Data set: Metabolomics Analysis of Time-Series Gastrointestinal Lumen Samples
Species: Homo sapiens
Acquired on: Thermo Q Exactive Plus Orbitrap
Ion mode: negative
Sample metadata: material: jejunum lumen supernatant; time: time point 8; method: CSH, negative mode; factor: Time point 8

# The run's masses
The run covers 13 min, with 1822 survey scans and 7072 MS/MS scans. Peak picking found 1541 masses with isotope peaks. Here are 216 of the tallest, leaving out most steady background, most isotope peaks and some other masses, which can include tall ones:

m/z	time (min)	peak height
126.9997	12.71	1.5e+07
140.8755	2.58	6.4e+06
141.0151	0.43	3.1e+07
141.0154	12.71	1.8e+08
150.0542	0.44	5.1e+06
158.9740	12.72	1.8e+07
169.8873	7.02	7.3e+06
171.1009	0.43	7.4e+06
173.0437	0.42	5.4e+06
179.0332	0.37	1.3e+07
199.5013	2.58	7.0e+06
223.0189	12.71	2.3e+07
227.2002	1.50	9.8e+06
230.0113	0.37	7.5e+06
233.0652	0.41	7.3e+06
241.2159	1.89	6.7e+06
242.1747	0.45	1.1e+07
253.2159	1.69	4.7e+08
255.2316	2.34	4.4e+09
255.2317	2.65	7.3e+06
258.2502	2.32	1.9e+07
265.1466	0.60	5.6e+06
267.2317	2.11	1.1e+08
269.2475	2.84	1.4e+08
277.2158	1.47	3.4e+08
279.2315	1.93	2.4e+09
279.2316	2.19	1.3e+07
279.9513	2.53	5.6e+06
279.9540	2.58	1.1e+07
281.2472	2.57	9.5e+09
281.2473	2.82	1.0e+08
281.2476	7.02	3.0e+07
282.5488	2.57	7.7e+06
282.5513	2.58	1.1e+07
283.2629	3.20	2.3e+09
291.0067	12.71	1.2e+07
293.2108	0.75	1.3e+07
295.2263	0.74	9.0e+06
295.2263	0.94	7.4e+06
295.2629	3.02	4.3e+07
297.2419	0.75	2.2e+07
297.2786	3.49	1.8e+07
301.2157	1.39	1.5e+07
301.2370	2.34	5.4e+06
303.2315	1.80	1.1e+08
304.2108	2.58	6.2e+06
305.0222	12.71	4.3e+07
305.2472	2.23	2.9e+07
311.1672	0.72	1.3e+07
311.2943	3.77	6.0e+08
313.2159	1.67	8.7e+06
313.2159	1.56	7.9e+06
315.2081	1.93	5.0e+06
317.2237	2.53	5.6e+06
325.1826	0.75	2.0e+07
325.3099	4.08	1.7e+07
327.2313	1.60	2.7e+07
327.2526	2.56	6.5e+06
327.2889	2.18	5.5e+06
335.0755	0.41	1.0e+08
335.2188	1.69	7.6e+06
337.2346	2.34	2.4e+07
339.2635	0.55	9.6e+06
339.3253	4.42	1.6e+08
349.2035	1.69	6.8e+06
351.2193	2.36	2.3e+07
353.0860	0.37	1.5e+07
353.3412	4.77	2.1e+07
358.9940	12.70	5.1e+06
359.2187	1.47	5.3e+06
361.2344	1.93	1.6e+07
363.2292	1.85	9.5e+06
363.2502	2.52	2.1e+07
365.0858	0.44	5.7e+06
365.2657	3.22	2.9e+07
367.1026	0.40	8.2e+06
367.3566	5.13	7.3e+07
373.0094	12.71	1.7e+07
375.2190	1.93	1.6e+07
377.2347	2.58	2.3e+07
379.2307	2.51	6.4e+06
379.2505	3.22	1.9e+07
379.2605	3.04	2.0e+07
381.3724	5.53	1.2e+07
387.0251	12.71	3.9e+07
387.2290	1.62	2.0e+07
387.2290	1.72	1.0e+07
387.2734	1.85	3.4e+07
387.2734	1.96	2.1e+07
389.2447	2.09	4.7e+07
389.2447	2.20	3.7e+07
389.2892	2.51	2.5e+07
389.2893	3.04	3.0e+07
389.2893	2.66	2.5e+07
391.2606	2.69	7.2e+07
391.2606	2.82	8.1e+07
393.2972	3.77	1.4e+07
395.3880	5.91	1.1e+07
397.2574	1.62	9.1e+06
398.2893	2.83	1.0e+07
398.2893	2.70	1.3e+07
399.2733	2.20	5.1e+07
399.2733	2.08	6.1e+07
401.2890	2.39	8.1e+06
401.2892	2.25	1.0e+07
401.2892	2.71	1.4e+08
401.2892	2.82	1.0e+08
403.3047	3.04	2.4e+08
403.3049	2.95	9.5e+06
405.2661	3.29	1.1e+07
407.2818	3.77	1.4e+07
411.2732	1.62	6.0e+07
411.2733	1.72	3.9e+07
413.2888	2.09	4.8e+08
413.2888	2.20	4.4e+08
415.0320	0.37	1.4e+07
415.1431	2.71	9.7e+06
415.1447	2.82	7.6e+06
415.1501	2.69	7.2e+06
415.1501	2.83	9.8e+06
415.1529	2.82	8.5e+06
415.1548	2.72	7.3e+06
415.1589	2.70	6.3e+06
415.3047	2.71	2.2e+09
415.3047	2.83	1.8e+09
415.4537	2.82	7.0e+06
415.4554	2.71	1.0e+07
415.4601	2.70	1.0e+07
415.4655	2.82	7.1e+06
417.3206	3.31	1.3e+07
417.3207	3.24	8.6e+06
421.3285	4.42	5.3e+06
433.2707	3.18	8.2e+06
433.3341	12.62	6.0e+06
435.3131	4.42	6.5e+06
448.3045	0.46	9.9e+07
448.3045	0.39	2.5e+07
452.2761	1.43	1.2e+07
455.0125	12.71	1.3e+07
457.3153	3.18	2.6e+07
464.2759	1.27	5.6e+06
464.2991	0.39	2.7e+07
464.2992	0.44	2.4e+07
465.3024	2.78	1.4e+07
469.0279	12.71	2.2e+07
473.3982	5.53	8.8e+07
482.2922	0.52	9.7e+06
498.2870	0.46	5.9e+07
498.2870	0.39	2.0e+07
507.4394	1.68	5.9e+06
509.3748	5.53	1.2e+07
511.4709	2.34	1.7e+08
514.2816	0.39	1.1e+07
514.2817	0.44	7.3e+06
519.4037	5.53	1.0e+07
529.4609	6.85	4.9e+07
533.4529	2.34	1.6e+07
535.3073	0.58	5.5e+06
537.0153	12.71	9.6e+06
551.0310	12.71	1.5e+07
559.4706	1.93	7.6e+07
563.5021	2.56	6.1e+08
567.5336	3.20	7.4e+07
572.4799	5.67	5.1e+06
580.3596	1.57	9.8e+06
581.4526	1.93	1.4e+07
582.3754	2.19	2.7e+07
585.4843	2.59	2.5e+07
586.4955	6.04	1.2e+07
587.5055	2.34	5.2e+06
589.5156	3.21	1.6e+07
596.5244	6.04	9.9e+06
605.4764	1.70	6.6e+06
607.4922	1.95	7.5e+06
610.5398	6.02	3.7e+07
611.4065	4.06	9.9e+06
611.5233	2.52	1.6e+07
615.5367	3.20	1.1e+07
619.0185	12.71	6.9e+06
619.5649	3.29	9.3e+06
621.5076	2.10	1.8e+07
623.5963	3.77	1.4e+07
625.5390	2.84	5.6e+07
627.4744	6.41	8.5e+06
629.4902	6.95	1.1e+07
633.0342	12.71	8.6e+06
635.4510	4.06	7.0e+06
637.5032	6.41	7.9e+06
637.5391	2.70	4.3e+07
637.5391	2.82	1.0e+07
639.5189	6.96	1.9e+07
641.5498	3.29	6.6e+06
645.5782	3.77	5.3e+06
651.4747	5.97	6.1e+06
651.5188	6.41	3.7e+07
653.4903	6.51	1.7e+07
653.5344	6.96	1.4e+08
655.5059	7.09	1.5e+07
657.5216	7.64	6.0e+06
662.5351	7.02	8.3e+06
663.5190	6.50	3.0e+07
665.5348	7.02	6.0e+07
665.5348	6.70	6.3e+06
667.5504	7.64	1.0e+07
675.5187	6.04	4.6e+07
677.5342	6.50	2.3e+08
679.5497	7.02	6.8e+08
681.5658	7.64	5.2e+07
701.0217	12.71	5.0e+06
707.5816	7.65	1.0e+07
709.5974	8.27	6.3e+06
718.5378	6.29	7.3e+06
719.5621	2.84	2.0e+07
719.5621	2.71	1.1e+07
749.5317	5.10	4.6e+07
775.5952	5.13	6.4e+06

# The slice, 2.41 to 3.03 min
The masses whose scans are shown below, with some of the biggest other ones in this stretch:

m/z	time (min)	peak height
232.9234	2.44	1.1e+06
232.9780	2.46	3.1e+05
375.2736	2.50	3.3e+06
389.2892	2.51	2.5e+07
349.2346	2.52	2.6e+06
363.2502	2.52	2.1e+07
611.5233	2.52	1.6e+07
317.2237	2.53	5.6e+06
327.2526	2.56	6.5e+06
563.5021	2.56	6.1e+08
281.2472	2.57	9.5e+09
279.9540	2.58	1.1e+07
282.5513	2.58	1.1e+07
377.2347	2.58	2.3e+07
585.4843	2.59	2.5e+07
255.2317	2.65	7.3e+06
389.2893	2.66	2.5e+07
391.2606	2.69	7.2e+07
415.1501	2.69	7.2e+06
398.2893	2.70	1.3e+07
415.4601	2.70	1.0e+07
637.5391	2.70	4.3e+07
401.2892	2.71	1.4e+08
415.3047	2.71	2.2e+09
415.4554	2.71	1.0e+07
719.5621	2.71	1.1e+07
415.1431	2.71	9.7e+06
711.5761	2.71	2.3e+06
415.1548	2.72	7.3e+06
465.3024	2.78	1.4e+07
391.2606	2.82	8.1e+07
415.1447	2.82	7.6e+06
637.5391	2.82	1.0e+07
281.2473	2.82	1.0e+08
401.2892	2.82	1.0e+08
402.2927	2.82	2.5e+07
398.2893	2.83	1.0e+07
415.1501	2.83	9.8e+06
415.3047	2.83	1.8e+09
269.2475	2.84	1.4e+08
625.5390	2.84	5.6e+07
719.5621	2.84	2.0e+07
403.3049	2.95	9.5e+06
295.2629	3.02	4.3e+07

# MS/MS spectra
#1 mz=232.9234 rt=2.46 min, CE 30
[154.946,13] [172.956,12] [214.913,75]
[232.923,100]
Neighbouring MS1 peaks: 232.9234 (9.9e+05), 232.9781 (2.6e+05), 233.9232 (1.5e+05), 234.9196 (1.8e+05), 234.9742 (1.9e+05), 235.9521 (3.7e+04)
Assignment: Reads as inorganic or metal-containing ion.

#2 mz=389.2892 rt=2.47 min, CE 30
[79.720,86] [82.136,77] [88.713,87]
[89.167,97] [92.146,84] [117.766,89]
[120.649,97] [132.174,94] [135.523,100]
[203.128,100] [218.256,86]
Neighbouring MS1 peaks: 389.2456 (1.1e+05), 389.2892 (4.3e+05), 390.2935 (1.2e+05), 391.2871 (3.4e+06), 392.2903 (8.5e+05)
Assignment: Tentative composition C21H41O6-. This scan alone may not settle the call. Much of the strong signal is not assigned to this ion.

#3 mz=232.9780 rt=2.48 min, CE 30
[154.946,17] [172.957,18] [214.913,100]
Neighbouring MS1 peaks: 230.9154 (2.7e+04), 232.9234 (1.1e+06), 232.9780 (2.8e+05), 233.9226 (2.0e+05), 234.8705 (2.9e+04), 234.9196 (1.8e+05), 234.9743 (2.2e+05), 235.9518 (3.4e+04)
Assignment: Reads as inorganic or metal-containing ion. The spectrum may be mixed.

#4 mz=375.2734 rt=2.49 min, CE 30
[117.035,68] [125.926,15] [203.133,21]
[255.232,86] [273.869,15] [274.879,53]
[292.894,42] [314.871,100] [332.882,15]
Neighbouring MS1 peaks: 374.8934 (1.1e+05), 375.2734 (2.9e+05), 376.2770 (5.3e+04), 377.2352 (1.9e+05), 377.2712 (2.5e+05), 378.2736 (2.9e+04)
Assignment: Tentative composition C20H39O6-. This scan alone may not settle the call. Much of the strong signal is not assigned to this ion.

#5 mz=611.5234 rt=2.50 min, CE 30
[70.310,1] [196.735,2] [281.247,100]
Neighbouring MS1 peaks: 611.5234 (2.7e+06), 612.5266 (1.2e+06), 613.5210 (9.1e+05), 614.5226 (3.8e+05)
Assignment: Tentative composition C37H71O6-.

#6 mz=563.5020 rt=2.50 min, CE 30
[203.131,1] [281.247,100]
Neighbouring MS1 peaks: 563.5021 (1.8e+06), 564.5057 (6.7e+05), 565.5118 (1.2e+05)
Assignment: Ion formula C36H67O4-; adduct and structure open.

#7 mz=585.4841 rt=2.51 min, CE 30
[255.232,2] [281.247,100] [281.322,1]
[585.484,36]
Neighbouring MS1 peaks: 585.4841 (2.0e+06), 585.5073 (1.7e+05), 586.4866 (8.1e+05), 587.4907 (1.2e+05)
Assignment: Ion formula C36H66NaO4-; adduct and structure open. This ion alone may not settle the call.

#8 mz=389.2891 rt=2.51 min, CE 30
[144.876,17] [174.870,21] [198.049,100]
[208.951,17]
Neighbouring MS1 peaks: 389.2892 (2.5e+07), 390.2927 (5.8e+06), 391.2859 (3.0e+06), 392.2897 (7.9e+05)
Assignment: Tentative composition C21H41O6-. This scan alone may not settle the call.

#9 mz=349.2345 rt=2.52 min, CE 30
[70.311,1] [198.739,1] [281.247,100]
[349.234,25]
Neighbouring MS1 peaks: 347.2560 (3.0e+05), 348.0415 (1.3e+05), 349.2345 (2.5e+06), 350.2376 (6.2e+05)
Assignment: Likely formula C19H36O4 ([M+Na-2H]-, ion C19H34NaO4-). This ion alone may not settle the call.

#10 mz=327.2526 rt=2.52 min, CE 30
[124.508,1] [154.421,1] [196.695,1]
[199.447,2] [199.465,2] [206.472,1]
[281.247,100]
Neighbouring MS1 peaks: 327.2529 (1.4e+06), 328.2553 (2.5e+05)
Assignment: Mass differences fit CH2O2 to 281.247. Ion formula C19H35O4-; adduct and structure open. This scan alone may not settle the call.

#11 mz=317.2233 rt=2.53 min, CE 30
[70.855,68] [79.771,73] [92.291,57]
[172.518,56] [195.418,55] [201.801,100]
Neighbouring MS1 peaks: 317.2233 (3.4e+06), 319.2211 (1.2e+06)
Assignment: Tentative composition C18H34ClO2-. This ion alone may not settle the call. Much of the strong signal is not assigned to this ion.

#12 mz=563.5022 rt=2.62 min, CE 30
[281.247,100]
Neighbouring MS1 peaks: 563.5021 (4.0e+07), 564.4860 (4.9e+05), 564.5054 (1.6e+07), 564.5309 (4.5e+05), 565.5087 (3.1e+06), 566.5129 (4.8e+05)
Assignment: Ion formula C36H67O4-; adduct and structure open. This ion alone may not settle the call.

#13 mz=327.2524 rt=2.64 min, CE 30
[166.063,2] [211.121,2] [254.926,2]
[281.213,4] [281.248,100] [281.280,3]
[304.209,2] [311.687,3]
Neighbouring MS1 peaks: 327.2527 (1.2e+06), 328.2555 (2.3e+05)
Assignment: Ion formula C19H35O4-; adduct and structure open.

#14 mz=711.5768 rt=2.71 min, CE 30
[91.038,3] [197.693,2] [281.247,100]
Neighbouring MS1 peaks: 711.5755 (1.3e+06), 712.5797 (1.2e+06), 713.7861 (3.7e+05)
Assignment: Tentative composition C42H79O8-.

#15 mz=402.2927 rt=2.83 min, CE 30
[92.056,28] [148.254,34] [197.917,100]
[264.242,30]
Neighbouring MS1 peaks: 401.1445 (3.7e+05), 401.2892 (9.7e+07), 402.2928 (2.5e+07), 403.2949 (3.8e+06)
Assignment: Tentative composition C22H41O6-. What was isolated is the M+1 isotope of that ion.

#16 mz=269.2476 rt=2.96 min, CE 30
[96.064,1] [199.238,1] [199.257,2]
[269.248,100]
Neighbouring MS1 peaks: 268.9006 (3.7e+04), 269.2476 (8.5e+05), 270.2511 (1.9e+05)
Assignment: Ion formula C17H33O2-; adduct and structure open.

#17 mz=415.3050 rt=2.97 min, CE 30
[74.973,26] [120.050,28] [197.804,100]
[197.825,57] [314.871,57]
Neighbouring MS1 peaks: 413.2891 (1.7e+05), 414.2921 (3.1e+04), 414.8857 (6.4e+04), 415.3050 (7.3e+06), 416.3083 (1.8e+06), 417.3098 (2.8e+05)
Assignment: Tentative composition C23H43O6-. Much of the strong signal is not assigned to this ion.

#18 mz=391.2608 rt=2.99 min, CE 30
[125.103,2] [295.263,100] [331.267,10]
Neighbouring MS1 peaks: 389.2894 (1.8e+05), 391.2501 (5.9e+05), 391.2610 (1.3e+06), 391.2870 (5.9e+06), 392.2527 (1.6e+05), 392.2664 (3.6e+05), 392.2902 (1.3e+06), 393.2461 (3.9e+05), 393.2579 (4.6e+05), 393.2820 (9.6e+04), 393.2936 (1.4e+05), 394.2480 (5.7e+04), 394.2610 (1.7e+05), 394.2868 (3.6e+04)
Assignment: Comes out with scan 17, and the two masses fit one molecule, C21H40O4, as [M+CH3COO]- there and [M+Cl]- here. That would make the ion C21H40ClO4-.

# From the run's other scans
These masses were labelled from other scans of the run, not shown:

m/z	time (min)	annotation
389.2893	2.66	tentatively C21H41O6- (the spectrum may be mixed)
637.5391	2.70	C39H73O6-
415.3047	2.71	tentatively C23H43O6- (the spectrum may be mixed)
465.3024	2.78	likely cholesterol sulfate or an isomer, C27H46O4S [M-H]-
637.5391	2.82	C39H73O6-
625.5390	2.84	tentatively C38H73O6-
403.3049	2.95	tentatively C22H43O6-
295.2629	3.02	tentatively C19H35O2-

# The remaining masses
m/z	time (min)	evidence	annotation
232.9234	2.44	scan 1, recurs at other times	probably an inorganic or metal-containing ion (perhaps background, or a peak's tail)
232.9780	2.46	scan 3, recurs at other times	probably an inorganic or metal-containing ion (perhaps background, or a peak's tail)
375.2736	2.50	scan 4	tentatively C20H39O6- (the spectrum may be mixed)
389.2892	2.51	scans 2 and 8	tentatively C21H41O6- (the spectrum may be mixed)
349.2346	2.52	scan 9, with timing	probably [M-H+HCOONa]- of the molecule that gives 317.2237 (tentatively C18H34O2)
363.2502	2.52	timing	probably [M-H+CH3COONa]- of the molecule that gives 317.2237 (tentatively C18H34O2)
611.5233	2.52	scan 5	tentatively C37H71O6-
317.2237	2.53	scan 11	tentatively C18H34ClO2- (the spectrum may be mixed), which with 349.2346 and 363.2502 fits [M+Cl]- of C18H34O2
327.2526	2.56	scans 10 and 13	probably C19H35O4-
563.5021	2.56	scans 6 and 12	C36H67O4-
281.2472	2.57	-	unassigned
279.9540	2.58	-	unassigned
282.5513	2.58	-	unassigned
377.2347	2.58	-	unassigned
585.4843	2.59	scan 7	probably C36H66NaO4-
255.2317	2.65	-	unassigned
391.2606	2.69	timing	probably [M+Cl]- of the molecule that gives 415.3047 (tentatively C21H40O4)
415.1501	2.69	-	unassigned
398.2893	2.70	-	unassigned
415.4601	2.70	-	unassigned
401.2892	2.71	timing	probably [M+HCOO]- of the molecule that gives 415.3047 (tentatively C21H40O4)
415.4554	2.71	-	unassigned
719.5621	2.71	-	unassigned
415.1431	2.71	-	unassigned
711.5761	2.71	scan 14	tentatively C42H79O8-
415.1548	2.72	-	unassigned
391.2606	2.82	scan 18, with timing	probably [M+Cl]- of the molecule that gives 415.3047 (tentatively C21H40O4)
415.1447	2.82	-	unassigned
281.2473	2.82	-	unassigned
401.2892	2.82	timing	probably [M+HCOO]- of the molecule that gives 415.3047 (tentatively C21H40O4)
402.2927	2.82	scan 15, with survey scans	probably an isotope peak of 401.2892
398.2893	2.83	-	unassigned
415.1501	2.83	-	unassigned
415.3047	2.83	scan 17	tentatively C23H43O6- (the spectrum may be mixed), which with 401.2892 and 391.2606 fits [M+CH3COO]- of C21H40O4
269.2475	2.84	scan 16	probably C17H33O2-
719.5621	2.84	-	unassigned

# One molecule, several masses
- At 2.53 min, 3 masses probably come from one molecule, C18H34O2: 317.2237 [M+Cl]-, 349.2346 [M-H+HCOONa]- and 363.2502 [M-H+CH3COONa]-.
- At 2.71 min, 3 masses probably come from one molecule, C21H40O4: 415.3047 [M+CH3COO]-, 401.2892 [M+HCOO]- and 391.2606 [M+Cl]-.
- At 2.83 min, 3 masses probably come from one molecule, C21H40O4: 415.3047 [M+CH3COO]-, 401.2892 [M+HCOO]- and 391.2606 [M+Cl]-.